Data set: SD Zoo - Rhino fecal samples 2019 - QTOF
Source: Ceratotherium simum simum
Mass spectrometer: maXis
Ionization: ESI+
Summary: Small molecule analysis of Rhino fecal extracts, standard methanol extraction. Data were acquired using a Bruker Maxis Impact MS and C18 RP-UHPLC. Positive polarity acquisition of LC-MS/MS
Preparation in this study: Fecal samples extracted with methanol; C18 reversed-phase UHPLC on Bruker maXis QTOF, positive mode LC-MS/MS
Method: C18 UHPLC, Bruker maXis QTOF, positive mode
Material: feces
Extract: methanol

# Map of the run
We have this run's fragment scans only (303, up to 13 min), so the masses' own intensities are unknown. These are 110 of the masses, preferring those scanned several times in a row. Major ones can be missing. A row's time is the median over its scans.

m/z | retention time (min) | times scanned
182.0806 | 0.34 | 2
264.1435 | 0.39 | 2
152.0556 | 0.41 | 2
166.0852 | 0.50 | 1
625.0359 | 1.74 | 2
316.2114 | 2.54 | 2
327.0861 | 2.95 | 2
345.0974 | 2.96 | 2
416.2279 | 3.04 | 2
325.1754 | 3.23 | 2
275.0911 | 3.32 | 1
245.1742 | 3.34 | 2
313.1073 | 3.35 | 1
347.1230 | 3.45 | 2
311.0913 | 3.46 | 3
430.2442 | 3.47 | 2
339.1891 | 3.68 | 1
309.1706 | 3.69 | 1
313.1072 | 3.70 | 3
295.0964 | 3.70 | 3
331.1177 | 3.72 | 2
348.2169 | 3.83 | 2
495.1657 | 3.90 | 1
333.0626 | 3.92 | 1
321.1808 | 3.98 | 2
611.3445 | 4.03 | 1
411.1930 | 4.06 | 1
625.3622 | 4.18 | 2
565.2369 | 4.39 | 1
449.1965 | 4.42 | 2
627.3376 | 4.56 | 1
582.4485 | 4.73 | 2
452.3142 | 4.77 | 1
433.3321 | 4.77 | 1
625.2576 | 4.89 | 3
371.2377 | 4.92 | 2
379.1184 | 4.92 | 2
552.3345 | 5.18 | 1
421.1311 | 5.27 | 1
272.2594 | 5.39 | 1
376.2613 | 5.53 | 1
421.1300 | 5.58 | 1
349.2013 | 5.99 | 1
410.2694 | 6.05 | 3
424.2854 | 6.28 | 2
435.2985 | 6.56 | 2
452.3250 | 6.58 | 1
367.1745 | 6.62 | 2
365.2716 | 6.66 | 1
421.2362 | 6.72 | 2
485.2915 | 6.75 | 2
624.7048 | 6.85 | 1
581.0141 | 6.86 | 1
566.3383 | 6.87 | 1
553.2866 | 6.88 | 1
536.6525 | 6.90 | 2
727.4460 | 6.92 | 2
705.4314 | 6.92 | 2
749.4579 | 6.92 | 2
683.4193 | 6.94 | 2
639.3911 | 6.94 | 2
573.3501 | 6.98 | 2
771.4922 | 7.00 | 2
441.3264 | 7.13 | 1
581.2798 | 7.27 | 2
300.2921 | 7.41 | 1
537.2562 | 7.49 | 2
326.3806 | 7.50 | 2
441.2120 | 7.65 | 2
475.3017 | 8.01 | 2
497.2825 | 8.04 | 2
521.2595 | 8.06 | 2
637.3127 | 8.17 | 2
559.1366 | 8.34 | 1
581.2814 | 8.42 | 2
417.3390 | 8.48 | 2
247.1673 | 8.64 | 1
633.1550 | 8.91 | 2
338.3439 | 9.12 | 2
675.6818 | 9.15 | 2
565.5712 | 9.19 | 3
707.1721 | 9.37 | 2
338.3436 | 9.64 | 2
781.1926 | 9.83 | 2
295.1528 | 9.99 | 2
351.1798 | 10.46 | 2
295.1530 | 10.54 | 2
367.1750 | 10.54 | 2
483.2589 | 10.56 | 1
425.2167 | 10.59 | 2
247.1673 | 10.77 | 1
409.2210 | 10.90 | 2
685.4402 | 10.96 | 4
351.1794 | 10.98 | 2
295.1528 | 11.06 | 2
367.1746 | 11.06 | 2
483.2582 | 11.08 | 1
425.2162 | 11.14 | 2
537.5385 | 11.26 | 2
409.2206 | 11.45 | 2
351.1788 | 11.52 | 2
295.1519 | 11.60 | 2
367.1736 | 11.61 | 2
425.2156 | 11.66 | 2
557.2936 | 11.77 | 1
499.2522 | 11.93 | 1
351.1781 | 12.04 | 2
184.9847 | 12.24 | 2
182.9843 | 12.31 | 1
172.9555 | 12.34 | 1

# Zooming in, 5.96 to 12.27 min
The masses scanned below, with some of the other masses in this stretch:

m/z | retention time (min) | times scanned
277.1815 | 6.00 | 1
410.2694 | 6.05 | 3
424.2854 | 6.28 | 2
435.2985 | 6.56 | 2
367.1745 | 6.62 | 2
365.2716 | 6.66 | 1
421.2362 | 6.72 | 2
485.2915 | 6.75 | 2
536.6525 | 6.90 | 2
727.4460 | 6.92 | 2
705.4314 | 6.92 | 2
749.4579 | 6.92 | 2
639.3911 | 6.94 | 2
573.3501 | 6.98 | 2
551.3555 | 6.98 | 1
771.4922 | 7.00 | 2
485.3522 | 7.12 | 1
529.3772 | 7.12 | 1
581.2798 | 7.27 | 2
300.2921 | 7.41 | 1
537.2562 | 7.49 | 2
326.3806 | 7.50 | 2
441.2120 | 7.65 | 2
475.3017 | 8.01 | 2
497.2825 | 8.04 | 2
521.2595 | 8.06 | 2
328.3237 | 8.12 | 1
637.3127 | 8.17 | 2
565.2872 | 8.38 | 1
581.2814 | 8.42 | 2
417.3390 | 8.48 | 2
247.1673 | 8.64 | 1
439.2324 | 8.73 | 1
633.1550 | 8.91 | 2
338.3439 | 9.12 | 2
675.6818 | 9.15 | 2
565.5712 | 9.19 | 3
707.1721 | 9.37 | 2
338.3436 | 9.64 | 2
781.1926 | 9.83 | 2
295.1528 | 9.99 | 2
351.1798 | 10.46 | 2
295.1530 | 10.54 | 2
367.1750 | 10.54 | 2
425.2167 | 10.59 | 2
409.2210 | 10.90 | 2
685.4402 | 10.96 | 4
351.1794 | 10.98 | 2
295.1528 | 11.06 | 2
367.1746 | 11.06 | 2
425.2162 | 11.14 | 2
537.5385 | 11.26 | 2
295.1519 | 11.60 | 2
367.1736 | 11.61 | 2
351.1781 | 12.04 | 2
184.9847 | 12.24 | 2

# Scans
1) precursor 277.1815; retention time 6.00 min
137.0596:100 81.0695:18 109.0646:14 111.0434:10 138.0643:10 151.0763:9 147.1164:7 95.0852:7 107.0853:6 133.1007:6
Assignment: The ion is C17H25O3+. Estimated probability 1.00.
Peak assignments:
81.0695 C6H9+
95.0852 C7H11+
107.0853 C8H11+
109.0646 C7H9O+
111.0434 C6H7O2+
133.1007 C10H13+
137.0596 C8H9O2+
147.1164 C11H15+
151.0763 C9H11O2+

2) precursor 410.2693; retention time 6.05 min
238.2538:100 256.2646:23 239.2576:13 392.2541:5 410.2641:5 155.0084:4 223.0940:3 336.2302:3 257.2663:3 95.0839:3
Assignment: [M+H]+ of LPE O-14:1, C19H40NO6P. Estimated probability 0.92.
Peak assignments:
155.0084 C3H8O5P+
238.2538 C16H32N+
256.2646 C16H34NO+
392.2541 C19H39NO5P+ (H2O lost)
410.2641 precursor

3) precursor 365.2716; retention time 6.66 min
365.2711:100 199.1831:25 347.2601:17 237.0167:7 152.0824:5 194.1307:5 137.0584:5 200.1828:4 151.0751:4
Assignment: Best ion formula, uncertain: C22H37O4+. A better scan would help confirm this. Estimated probability 0.78.
Peak assignments:
137.0584 C8H9O2+
151.0751 C9H11O2+
347.2601 C22H35O3+ (H2O lost)
365.2711 precursor

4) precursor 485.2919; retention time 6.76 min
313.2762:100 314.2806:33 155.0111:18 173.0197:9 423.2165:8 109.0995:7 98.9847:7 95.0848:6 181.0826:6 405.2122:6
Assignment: Best ion formula, uncertain: C22H46O9P+. A better scan would help confirm this.

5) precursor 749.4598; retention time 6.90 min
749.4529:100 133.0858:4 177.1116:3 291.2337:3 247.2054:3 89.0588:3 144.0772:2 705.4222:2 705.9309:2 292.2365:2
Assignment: Best ion formula, uncertain: C34H69O17+. A better scan would help confirm this. Estimated probability 0.72.
Peak assignments:
89.0588 C4H9O2+
133.0858 C6H13O3+
177.1116 C8H17O4+
247.2054 C17H27O+
291.2337 C19H31O2+
705.4222 C32H65O16+ (C2H4O lost)
749.4529 precursor

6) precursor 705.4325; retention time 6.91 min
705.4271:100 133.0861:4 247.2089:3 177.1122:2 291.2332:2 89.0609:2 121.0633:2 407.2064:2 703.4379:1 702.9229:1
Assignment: Best ion formula, uncertain: C32H65O16+. A better scan would help confirm this.

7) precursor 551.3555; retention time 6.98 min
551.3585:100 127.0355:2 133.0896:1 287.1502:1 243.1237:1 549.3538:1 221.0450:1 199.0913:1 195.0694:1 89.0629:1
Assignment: C29H52NaO8+; most likely C29H52O8 as [M+Na]+. No structure assigned. A better scan would help confirm this. Estimated probability 0.89.
Peak assignments:
127.0355 C4H8NaO3+
199.0913 C8H16NaO4+
221.0450 C11H9O5+
243.1237 C12H19O5+
287.1502 C14H23O6+
Chance of each structure for C29H52O8 [M+Na]+:
CCCCCCC(C)(C)c1ccc(OCCOCCOCCOCCOCCOCCOCCO)cc1 0.36
CCC(C)(C)CC(C)(C)c1ccc(OCCOCCOCCOCCOCCOCCOCCO)cc1 (in silico) 0.03
none of these 0.61

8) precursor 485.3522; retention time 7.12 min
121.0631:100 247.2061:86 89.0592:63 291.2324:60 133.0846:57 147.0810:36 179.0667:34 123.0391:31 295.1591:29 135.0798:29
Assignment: C27H49O7+; most likely C27H48O7 as [M+H]+. No structure assigned. A better scan would help confirm this. Estimated probability 0.73.
Peak assignments:
121.0631 C8H9O+
135.0798 C9H11O+
147.0810 C10H11O+
247.2061 C17H27O+
291.2324 C19H31O2+
Chance of each structure for C27H48O7 [M+H]+:
CCCCCCCCCc1ccc(OCCOCCOCCOCCOCCOCCO)cc1 0.34
CCCCCCCCCc1ccccc1OCCOCCOCCOCCOCCOCCO 0.04
none of these 0.62

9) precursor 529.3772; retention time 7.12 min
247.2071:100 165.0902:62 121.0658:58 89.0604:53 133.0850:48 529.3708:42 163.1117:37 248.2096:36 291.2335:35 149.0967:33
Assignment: Best ion formula, uncertain: C29H53O8+. A better scan would help confirm this. Estimated probability 0.73.
Peak assignments:
121.0658 C8H9O+
149.0967 C10H13O+
163.1117 C11H15O+
165.0902 C10H13O2+
247.2071 C17H27O+
291.2335 C19H31O2+
Chance of each structure for C29H52O8 [M+H]+:
CCCCCC(C)(CC)c1ccc(OCCOCCOCCOCCOCCOCCOCCO)cc1 0.06
CCCCCCCCCc1ccc(OCCOCCOCCOCCOCCOCCOCCO)cc1 0.05
CC(C)CCCCCCc1ccc(OCCOCCOCCOCCOCCOCCOCCO)cc1 0.05
CCCCCCC(C)(C)c1ccc(OCCOCCOCCOCCOCCOCCOCCO)cc1 0.04
CC(C)CCCCCCc1ccccc1OCCOCCOCCOCCOCCOCCOCCO 0.03
none of these 0.77

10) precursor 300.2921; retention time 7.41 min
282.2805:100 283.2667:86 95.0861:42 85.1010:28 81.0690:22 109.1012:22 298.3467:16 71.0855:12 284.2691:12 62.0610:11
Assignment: Likely Palmitoylethanolamide, CCCCCCCCCCCCCCCC(=O)NCCO or a close isomer (C18H37NO2, [M+H]+). Estimated probability 0.73. Class: Organonitrogen compounds.
Peak assignments:
62.0610 C2H8NO+
71.0855 C5H11+
81.0690 C6H9+
85.1010 C6H13+
95.0861 C7H11+
109.1012 C8H13+
282.2805 C18H36NO+ (H2O lost)

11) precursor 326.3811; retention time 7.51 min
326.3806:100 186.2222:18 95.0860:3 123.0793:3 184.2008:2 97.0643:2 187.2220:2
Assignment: Likely Didecyl-dimethylammonium, CCCCCCCCCC[N+](C)(C)CCCCCCCCCC or a close isomer (C22H48N, [M]+). Estimated probability 0.83. Class: Organonitrogen compounds. A better scan would help confirm this.
Peak assignments:
186.2222 C12H28N+
Chance of each structure for C22H48N [M]+:
Didecyl-dimethylammonium, CCCCCCCCCC[N+](C)(C)CCCCCCCCCC 0.31
none of these 0.69

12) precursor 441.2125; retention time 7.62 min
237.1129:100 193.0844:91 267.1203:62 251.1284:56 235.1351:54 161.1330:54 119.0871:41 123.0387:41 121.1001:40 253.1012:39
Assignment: Best ion formula, uncertain: C20H34NaO9+. A better scan would help confirm this. Estimated probability 0.80.
Peak assignments:
161.1330 C12H17+
237.1129 C13H17O4+
251.1284 C14H19O4+
253.1012 C11H18NaO5+

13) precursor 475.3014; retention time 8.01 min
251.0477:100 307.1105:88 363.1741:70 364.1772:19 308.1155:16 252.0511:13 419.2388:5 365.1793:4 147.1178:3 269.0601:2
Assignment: Best ion formula, uncertain: C28H44O4P+. A better scan would help confirm this. Estimated probability 0.64.
Peak assignments:
307.1105 C16H20O4P+
363.1741 C20H28O4P+
Chance of each structure for C28H43O4P [M+H]+:
bis(2,4-ditert-butylphenyl) hydrogen phosphate, CC(C)(C)c1ccc(OP(=O)(O)Oc2ccc(C(C)(C)C)cc2C(C)(C)C)c(C(C)(C)C)c1 0.24
bis(2,6-ditert-butylphenyl) hydrogen phosphate, CC(C)(C)c1cccc(C(C)(C)C)c1OP(=O)(O)Oc1c(C(C)(C)C)cccc1C(C)(C)C 0.04
none of these 0.72

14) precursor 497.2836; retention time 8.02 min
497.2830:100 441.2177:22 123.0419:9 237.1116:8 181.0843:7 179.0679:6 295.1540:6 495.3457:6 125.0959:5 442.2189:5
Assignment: [M+H]+ of C24H40N4O5S; best candidate, uncertain: Cc1c(C)c(S(=O)(=O)NC(N)=NCCCC(N)C(=O)OC(C)(C)C)c(C)c2c1OC(C)(C)CC2. A better scan would help confirm this. Estimated probability 0.52.
Peak assignments:
125.0959 C8H13O+
181.0843 C10H13O3+
441.2177 C20H33N4O5S+ (C4H8 lost)
497.2830 precursor
Chance of each structure for C24H40N4O5S [M+H]+:
Cc1c(C)c(S(=O)(=O)NC(N)=NCCCC(N)C(=O)OC(C)(C)C)c(C)c2c1OC(C)(C)CC2 0.52
none of these 0.48

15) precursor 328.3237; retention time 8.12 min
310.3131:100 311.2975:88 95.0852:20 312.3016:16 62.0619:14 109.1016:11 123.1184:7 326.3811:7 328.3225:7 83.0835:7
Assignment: The ion is C20H42NO2+.

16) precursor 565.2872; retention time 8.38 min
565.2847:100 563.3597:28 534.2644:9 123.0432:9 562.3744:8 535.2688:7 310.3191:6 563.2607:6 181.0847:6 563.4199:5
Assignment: Best ion formula, uncertain: C34H37N4O4+. A better scan would help confirm this. Estimated probability 0.68.
Peak assignments:
123.0432 C7H7O2+
181.0847 C10H13O3+
535.2688 C33H35N4O3+ (CH2O lost)
565.2847 precursor
Chance of each structure for C34H36N4O4 [M+H]+:
CCCCc1nc(C)n(-c2ccc3c(c2)C(O)CC3)c(=O)c1Cc1ccc(-c2ccccc2C(=NOC)NC=O)cc1 0.22
C=Cc1c2[nH]c(c1C)C=C1NC(=C3c4[nH]c(c(C)c4C(=O)C3C(=O)OC)C=c3[nH]c(c(C=O)c3CC)=C2)C(CC)C1C 0.06
none of these 0.72

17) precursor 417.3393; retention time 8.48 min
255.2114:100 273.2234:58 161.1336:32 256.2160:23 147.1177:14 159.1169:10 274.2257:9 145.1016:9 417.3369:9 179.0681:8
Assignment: Likely Tigogenin, CC1CCC2(OC1)OC1CC3C4CCC5CC(O)CCC5(C)C4CCC3(C)C1C2C or a close isomer (C27H44O3, [M+H]+). Estimated probability 0.78.
Peak assignments:
145.1016 C11H13+
147.1177 C11H15+
159.1169 C12H15+
161.1336 C12H17+
179.0681 C10H11O3+
255.2114 C19H27+
417.3369 precursor
Chance of each structure for C27H44O3 [M+H]+:
Tigogenin, CC1CCC2(OC1)OC1CC3C4CCC5CC(O)CCC5(C)C4CCC3(C)C1C2C 0.28
CC1CCC2(OC1)OC1CC3C4CCC5CCCCC5(C)C4CC(O)C3(C)C1C2C 0.07
CC1CCC2(OC1)OC1CC3C4CCC5CCC(O)CC5(C)C4CCC3(C)C1C2C 0.06
CC1=C(CCC(C)CO)OC2CC3C4CCC5CC(O)CCC5(C)C4CCC3(C)C12 0.06
CC1COC(C2OC3CC4C5CCC6CC(O)CCC6(C)C5CCC4(C)C3C2C)C1 0.04
none of these 0.49

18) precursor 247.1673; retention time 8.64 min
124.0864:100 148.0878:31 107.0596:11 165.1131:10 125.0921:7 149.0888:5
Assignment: Best ion formula, uncertain: C12H19N6+. Estimated probability 0.74.
Peak assignments:
107.0596 C6H7N2+
124.0864 C6H10N3+
148.0878 C8H10N3+ (C4H9N3 lost)
165.1131 C8H13N4+ (C4H6N2 lost)

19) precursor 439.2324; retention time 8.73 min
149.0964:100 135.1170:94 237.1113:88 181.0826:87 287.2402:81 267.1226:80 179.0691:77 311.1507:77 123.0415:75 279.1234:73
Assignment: Best ion formula, uncertain: C23H35O8+. Estimated probability 0.65.
Peak assignments:
135.1170 C10H15+
149.0964 C10H13O+
179.0691 C10H11O3+
237.1113 C13H17O4+
267.1226 C14H19O5+
279.1234 C15H19O5+
311.1507 C16H23O6+
Chance of each structure for C23H34O8 [M+H]+:
CC1CCC2C(C)C(OC(=O)C3CCCC(C(=O)O)C3)OC3OC4(C)CCC1C32OO4 0.19
none of these 0.81

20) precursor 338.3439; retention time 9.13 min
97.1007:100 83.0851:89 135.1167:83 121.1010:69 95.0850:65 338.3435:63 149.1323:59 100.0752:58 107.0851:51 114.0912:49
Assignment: The ion is C22H44NO+. Possibly formed in the source. Estimated probability 1.00.
Peak assignments:
83.0851 C6H11+
95.0850 C7H11+
97.1007 C7H13+
100.0752 C5H10NO+
107.0851 C8H11+
114.0912 C6H12NO+
121.1010 C9H13+
135.1167 C10H15+
149.1323 C11H17+
338.3435 precursor

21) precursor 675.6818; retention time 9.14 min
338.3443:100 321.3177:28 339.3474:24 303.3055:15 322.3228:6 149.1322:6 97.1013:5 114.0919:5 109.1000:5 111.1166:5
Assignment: The ion is C44H87N2O2+. Estimated probability 0.97.
Peak assignments:
97.1013 C7H13+
109.1000 C8H13+
111.1166 C8H15+
114.0919 C6H12NO+
149.1322 C11H17+
303.3055 C22H39+
338.3443 C22H44NO+

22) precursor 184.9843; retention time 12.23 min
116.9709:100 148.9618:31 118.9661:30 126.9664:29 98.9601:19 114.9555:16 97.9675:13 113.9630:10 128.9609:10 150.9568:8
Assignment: Likely inorganic or metal-containing ion. Estimated probability 0.80.

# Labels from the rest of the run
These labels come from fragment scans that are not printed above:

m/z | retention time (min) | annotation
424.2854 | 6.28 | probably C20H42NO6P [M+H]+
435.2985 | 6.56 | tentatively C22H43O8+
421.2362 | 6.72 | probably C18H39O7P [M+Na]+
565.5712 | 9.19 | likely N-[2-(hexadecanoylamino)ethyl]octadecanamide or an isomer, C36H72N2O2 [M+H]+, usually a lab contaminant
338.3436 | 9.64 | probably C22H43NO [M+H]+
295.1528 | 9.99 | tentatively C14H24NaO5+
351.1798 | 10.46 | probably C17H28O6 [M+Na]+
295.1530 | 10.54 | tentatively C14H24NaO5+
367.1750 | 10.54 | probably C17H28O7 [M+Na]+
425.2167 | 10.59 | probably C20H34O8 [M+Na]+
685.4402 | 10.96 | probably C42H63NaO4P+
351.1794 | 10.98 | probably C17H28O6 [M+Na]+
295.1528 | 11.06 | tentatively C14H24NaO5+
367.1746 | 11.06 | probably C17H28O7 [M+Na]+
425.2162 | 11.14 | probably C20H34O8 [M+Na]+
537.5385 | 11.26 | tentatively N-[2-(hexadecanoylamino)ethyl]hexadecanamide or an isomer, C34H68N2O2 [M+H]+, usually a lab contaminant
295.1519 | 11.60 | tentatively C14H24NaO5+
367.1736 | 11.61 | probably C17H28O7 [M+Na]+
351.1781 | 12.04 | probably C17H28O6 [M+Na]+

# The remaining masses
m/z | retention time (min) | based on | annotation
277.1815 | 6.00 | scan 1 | C17H25O3+
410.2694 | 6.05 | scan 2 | LPE O-14:1, C19H40NO6P [M+H]+
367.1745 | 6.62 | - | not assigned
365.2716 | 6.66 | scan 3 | tentatively C22H37O4+
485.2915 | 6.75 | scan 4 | tentatively C22H46O9P+
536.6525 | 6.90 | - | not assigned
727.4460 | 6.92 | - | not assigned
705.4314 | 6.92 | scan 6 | tentatively C32H65O16+
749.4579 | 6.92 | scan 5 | tentatively C34H69O17+
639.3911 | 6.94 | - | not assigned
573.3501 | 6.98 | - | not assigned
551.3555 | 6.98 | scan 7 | probably C29H52O8 [M+Na]+
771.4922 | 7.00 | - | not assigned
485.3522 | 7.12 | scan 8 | probably C27H48O7 [M+H]+
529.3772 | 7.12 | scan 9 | tentatively C29H53O8+
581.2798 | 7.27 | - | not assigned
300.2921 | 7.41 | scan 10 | likely Palmitoylethanolamide or an isomer, C18H37NO2 [M+H]+
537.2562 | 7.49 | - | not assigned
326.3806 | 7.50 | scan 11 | likely Didecyl-dimethylammonium or an isomer, C22H48N [M]+, usually a lab contaminant
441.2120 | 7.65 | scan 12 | tentatively C20H34NaO9+
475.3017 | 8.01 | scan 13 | tentatively C28H44O4P+
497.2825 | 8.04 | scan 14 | tentatively Cc1c(C)c(S(=O)(=O)NC(N)=NCCCC(N)C(=O)OC(C)(C)C)c(C)c2c1OC(C)(C)CC2, C24H40N4O5S [M+H]+
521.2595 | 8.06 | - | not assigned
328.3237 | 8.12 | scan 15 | probably C20H42NO2+
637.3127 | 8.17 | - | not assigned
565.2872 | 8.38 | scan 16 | tentatively C34H37N4O4+
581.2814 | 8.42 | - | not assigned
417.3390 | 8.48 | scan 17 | likely Tigogenin or an isomer, C27H44O3 [M+H]+
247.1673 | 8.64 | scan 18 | tentatively C12H19N6+
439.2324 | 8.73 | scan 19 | tentatively C23H35O8+
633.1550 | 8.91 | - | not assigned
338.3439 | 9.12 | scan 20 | C22H44NO+
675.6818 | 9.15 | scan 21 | C44H87N2O2+
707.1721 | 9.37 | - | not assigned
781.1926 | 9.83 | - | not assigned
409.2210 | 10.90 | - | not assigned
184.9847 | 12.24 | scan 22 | probably an inorganic or metal-containing ion